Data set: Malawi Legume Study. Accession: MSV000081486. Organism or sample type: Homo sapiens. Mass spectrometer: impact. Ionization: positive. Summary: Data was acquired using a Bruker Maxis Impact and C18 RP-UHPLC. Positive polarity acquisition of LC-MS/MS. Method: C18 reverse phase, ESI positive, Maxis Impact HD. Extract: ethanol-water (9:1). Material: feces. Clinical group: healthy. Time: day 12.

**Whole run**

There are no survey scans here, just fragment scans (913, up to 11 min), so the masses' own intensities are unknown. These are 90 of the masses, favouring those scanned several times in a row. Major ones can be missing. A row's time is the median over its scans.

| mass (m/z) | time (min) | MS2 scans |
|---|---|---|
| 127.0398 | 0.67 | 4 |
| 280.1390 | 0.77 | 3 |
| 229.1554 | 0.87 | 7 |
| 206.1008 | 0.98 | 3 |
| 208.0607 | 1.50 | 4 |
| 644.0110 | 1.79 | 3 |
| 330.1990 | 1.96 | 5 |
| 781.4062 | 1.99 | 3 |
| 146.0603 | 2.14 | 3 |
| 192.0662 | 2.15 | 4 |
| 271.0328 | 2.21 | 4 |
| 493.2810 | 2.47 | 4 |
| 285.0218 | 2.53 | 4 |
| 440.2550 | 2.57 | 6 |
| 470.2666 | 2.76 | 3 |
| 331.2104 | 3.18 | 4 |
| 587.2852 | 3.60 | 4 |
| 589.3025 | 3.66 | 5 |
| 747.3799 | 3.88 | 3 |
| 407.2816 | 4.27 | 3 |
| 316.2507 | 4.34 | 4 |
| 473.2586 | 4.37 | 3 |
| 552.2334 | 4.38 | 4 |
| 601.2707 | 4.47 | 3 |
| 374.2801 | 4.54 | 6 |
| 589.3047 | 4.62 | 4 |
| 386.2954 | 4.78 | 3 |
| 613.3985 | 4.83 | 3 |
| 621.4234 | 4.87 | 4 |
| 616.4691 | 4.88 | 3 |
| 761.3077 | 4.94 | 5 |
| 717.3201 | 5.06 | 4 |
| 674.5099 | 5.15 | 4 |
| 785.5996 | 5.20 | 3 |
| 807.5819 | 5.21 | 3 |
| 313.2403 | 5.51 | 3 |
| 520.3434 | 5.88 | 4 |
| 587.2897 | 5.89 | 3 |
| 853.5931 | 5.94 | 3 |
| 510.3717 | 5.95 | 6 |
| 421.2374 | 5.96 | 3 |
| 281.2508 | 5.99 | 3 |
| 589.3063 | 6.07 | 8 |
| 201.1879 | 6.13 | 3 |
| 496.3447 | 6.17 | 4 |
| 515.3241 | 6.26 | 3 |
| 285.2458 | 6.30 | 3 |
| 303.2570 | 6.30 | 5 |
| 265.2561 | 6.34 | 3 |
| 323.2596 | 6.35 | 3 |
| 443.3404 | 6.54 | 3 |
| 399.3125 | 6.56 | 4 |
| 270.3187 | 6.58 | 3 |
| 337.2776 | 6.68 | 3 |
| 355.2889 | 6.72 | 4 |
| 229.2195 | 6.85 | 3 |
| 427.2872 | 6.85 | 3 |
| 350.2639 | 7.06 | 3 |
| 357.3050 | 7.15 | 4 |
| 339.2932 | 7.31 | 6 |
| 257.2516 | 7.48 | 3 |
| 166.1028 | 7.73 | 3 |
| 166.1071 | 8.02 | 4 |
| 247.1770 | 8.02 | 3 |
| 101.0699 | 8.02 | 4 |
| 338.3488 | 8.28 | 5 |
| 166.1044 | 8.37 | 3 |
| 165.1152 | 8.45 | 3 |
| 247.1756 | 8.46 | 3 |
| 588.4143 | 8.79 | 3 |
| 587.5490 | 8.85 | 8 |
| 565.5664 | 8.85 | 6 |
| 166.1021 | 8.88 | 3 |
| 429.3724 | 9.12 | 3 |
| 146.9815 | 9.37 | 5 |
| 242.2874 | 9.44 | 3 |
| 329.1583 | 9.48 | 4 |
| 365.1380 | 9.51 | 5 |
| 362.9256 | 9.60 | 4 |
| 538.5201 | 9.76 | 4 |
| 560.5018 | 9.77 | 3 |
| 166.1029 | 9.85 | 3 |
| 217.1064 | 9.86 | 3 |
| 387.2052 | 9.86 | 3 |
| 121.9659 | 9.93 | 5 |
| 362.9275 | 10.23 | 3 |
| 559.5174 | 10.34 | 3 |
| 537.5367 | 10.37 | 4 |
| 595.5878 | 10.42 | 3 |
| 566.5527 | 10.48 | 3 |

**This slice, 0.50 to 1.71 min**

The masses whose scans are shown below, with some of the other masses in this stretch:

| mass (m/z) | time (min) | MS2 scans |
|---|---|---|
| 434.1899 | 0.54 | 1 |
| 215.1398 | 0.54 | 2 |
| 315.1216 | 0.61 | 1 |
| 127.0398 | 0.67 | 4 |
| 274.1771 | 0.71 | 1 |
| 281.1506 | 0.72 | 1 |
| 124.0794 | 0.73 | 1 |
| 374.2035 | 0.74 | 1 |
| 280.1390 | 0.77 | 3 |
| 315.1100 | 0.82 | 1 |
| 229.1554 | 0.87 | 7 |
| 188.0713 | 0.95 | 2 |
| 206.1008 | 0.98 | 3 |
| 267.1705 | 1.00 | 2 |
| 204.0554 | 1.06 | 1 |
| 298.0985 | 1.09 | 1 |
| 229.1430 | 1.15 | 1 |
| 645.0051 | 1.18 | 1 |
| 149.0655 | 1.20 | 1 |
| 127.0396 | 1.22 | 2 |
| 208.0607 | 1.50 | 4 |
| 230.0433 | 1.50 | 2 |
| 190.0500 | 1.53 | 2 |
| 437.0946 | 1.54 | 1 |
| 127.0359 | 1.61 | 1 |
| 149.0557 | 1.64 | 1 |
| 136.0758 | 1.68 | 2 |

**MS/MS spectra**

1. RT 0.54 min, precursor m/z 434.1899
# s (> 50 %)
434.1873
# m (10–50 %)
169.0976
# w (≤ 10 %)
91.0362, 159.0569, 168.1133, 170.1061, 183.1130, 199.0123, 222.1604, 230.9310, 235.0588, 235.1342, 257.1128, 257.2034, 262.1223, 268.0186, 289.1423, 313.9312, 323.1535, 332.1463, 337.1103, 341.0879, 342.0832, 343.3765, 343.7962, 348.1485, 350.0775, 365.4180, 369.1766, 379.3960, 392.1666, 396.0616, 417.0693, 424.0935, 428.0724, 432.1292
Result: Ion C17H32N5O4S2+, likely [M+H]+ of C17H31N5O4S2; structure open. A better scan would help confirm this. Estimated probability 0.78.
Peaks:
m/z 168.1133 C8H14N3O+
m/z 169.0976 C8H13N2O2+
m/z 183.1130 C9H15N2O2+
m/z 222.1604 C12H20N3O+
m/z 235.1342 C14H19O3+
m/z 257.2034 C14H29N2S+
m/z 262.1223 C10H20N3O3S+
m/z 268.0186 C5H10N5O4S2+
m/z 289.1423 C13H25N2OS2+
m/z 323.1535 C15H23N4O2S+
m/z 332.1463 C14H26N3O2S2+
m/z 348.1485 C16H22N5O2S+
m/z 392.1666 C16H30N3O4S2+ (loss of CH2N2)
m/z 434.1873 precursor

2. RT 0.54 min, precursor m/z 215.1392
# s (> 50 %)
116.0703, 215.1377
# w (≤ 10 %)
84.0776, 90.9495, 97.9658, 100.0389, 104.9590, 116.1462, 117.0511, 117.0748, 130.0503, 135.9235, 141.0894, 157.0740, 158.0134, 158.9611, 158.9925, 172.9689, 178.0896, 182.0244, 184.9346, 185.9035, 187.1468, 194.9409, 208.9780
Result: Ion formula probably C10H19N2O3+. Estimated probability 0.56.
Peaks:
m/z 100.0389 C4H6NO2+
m/z 116.0703 C5H10NO2+ (loss of C5H9NO)
m/z 130.0503 C5H8NO3+ (loss of C5H11N)
m/z 215.1377 precursor

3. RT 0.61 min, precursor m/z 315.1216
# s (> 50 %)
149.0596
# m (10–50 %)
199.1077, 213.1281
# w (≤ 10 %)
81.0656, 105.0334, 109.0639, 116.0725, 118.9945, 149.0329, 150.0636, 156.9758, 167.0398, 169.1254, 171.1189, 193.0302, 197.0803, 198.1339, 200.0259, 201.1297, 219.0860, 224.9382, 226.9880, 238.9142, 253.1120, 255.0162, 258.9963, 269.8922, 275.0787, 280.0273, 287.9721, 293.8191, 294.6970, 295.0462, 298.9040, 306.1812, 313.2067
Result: Likely Diethylene glycol dibenzoate, O=C(OCCOCCOC(=O)c1ccccc1)c1ccccc1 (C18H18O5, [M+H]+). A better scan would help confirm this. Estimated probability 0.86.
Peaks:
m/z 105.0334 C7H5O+ benzoyl
m/z 109.0639 C7H9O+
m/z 149.0596 C9H9O2+ (piece *CCOC(=O)c1ccccc1)
m/z 197.0803 C10H13O4+
m/z 213.1281 C15H17O+
Possible structures for C18H18O5 [M+H]+ (probability):
Diethylene glycol dibenzoate, O=C(OCCOCCOC(=O)c1ccccc1)c1ccccc1 0.86
not listed 0.14

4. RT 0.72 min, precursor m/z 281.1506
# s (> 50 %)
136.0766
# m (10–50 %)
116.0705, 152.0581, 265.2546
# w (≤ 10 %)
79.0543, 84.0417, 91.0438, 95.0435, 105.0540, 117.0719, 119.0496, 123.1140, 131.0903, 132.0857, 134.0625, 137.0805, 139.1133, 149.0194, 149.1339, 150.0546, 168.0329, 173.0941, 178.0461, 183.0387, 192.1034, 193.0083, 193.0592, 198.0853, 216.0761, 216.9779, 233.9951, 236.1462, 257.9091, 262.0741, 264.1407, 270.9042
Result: Ion C14H21N2O4+, likely [M+H]+ of C14H20N2O4; structure open. A better scan would help confirm this. Estimated probability 0.89.
Peaks:
m/z 79.0543 C6H7+
m/z 105.0540 C4H9O3+
m/z 116.0705 C5H10NO2+
m/z 119.0496 C8H7O+
m/z 136.0766 C8H10NO+
m/z 150.0546 C8H8NO2+
m/z 183.0387 C7H7N2O4+ (loss of C7H14)
m/z 192.1034 C11H14NO2+ (loss of C3H7NO2)
Possible structures for C14H20N2O4 [M+H]+ (probability):
Tyrosyl-Valine, CC(C)C(NC(=O)C(N)Cc1ccc(O)cc1)C(=O)O 0.08
CCCC(NC(=O)C(N)Cc1ccc(O)cc1)C(=O)O (in silico) 0.05
not listed 0.87

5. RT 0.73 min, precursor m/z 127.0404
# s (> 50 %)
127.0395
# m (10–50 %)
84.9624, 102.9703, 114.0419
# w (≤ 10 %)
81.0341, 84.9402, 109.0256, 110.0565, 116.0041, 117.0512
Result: Reads as inorganic or metal-containing ion. Estimated probability 0.80.

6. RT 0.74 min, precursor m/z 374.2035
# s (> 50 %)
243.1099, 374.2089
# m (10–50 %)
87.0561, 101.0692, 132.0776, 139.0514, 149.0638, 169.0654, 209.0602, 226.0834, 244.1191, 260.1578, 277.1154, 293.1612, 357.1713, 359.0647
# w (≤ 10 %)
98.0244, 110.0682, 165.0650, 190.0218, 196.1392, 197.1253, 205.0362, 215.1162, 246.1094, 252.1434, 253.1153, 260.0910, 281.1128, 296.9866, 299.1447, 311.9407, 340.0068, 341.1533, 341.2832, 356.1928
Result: Formula candidates: C15H28N5O6+, score 0.11. Fragments with one fitting formula: 98.0244 C4H4NO2+, 87.0561 C3H7N2O+.

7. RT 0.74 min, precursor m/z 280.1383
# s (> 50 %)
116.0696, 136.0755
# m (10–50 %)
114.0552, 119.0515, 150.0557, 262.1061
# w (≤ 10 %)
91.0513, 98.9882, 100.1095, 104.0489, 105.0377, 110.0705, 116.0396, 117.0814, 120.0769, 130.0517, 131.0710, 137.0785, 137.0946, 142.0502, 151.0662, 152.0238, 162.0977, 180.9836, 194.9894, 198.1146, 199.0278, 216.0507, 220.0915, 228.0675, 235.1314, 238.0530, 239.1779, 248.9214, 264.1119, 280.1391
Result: Formula candidates: C11H22NO7+, score 0.40; C15H22NO2S+, score 0.10. Fragments with one fitting formula: 116.0696 C5H10NO2+, 114.0552 C5H8NO2+.

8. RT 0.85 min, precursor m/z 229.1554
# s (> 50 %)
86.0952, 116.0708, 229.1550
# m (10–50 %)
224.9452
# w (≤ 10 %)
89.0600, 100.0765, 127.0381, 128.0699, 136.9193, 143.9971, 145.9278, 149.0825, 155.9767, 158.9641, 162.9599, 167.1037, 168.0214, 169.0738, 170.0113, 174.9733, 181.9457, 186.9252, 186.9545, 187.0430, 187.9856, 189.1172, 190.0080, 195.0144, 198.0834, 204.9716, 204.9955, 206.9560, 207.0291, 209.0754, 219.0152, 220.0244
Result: Ion C11H21N2O3+, likely [M+H]+ of C11H20N2O3; structure open. Estimated probability 0.93. Likely class: Carboxylic acids and derivatives. A better scan would help confirm this.
Peaks:
m/z 86.0952 C5H12N+
m/z 100.0765 C5H10NO+
m/z 116.0708 C5H10NO2+
m/z 128.0699 C6H10NO2+
m/z 229.1550 precursor
Possible structures for C11H20N2O3 [M+H]+ (probability):
H-Ile-Pro-OH, CCC(C)C(N)C(=O)N1CCCC1C(=O)O 0.17
Leucylproline, CC(C)CC(N)C(=O)N1CCCC1C(=O)O 0.13
not listed 0.70

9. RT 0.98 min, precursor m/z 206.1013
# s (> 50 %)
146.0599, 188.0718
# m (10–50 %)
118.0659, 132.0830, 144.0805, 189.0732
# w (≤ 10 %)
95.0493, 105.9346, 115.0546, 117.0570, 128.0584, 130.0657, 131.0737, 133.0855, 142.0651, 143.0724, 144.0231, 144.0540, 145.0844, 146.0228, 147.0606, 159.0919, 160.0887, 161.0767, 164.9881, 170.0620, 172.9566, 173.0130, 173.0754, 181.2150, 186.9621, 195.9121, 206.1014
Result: Fragments with one fitting formula: 144.0805 C10H10N+, 118.0659 C8H8N+.

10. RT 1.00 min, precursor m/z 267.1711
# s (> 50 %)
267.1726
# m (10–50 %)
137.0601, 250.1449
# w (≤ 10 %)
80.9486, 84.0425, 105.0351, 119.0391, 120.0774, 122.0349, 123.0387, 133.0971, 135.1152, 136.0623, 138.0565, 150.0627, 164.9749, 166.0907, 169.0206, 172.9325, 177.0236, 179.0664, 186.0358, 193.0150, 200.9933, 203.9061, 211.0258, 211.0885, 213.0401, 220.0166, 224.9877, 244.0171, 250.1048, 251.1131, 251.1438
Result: Ion C14H23N2O3+, likely [M+H]+ of C14H22N2O3; structure open. Estimated probability 0.80.
Peaks:
m/z 133.0971 C5H13N2O2+
m/z 137.0601 C8H9O2+
m/z 250.1449 C14H20NO3+ (loss of NH3)
m/z 267.1726 precursor
Possible structures for C14H22N2O3 [M+H]+ (probability):
COc1cc(CCC(=O)NCCCCN)ccc1O 0.20
not listed 0.80

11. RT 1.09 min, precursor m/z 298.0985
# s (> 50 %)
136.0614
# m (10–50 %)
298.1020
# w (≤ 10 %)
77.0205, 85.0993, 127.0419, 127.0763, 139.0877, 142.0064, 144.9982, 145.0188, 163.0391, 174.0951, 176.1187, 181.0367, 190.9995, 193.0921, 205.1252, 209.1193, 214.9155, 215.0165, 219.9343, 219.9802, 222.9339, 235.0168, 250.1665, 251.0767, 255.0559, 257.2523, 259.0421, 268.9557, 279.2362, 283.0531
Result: Ion C11H16N5O3S+, likely [M+H]+ of C11H15N5O3S; structure open. A better scan would help confirm this. Estimated probability 0.90.
Peaks:
m/z 127.0763 C7H11O2+
m/z 136.0614 C5H6N5+
m/z 139.0877 C7H11N2O+
m/z 142.0064 C4H4N3OS+
m/z 176.1187 C10H14N3+
m/z 181.0367 C6H5N4O3+
m/z 255.0559 C9H11N4O3S+ (loss of C2H5N)

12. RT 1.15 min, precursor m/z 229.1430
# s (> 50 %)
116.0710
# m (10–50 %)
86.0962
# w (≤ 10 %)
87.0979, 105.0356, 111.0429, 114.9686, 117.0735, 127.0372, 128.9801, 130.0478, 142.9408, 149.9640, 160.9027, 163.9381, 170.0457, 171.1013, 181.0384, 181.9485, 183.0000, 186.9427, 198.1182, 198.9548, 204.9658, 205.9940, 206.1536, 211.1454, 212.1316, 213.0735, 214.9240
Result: Fragments with one fitting formula: 86.0962 C5H12N+. Possible markers: 86.0962 (leucine or isoleucine immonium).

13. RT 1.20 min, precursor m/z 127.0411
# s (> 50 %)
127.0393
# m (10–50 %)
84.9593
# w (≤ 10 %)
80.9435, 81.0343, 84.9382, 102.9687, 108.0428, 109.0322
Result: Reads as inorganic or metal-containing ion. A better scan would help confirm this. Estimated probability 0.59.

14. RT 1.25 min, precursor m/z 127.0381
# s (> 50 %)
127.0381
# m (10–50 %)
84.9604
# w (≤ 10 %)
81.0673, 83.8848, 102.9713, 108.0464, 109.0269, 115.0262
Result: Reads as inorganic or metal-containing ion. Estimated probability 0.80.

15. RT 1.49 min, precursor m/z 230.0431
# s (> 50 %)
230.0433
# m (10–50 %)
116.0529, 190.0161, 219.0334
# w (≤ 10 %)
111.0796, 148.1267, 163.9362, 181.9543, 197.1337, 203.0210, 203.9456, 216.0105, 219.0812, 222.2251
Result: Ion formula probably C10H9NNaO4+. Another ion of the same compound would help confirm this.

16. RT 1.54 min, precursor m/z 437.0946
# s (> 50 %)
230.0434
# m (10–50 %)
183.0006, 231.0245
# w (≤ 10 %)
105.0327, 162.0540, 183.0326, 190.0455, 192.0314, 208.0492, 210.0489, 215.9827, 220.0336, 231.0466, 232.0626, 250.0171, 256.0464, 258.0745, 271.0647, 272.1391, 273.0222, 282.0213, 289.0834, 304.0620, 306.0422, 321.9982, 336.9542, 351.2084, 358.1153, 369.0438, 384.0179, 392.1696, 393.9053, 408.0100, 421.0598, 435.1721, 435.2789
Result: Ion formula probably C20H18N2NaO8+. A better scan would help confirm this. Estimated probability 0.80.
Peaks:
m/z 105.0327 C7H5O+
m/z 162.0540 C9H8NO2+
m/z 183.0006 C4H4N2NaO5+
m/z 256.0464 C10H10NO7+
m/z 282.0213 C9H9NNaO8+
m/z 304.0620 C18H10NO4+

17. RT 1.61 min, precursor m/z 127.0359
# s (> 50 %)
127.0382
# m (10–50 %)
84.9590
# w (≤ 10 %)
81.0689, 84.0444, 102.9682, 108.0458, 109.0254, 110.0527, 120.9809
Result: Reads as inorganic or metal-containing ion. Estimated probability 0.80.

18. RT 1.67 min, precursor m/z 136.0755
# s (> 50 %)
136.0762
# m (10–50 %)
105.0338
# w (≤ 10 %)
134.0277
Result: Ion formula probably C8H10NO+. A better scan would help confirm this. Estimated probability 0.73.
Peaks:
m/z 105.0338 C7H5O+ (loss of CH5N)
m/z 136.0762 precursor

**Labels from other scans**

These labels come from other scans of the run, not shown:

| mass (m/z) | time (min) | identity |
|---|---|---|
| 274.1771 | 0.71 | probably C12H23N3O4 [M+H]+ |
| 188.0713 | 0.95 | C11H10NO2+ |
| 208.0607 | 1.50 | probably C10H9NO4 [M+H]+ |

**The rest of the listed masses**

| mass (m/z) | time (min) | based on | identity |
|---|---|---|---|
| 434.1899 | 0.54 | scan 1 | probably C17H31N5O4S2 [M+H]+ |
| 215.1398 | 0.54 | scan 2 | tentatively C10H19N2O3+ |
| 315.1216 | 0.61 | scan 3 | likely Diethylene glycol dibenzoate, C18H18O5 [M+H]+, usually a lab contaminant |
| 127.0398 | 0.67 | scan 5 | probably an inorganic or metal-containing ion |
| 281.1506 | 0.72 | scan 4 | probably C14H20N2O4 [M+H]+ |
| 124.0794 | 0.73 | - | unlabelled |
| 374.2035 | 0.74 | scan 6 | unlabelled |
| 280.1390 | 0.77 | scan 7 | unlabelled |
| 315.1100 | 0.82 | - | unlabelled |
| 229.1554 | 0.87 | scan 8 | probably C11H20N2O3 [M+H]+ |
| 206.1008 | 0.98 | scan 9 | unlabelled |
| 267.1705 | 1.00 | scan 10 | probably C14H22N2O3 [M+H]+ |
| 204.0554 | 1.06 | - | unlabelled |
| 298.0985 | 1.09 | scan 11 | probably C11H15N5O3S [M+H]+ |
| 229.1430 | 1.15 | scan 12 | unlabelled |
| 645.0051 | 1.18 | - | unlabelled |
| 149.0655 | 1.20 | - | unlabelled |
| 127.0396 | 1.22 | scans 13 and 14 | probably an inorganic or metal-containing ion |
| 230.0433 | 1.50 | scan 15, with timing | probably [M+Na]+ of the molecule that gives 208.0607 (C10H9NO4) |
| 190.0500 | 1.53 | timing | probably [M+H-H2O]+ of the molecule that gives 208.0607 (C10H9NO4) |
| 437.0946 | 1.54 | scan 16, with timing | probably [2M+Na]+ of the molecule that gives 208.0607 (C10H9NO4) |
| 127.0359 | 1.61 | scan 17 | probably an inorganic or metal-containing ion |
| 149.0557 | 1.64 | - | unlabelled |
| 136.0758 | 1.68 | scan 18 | tentatively C8H10NO+ |

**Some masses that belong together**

- At 1.50 min, 4 masses probably come from one molecule, C10H9NO4: 208.0607 [M+H]+, 230.0433 [M+Na]+, 190.0500 [M+H-H2O]+ and 437.0946 [2M+Na]+.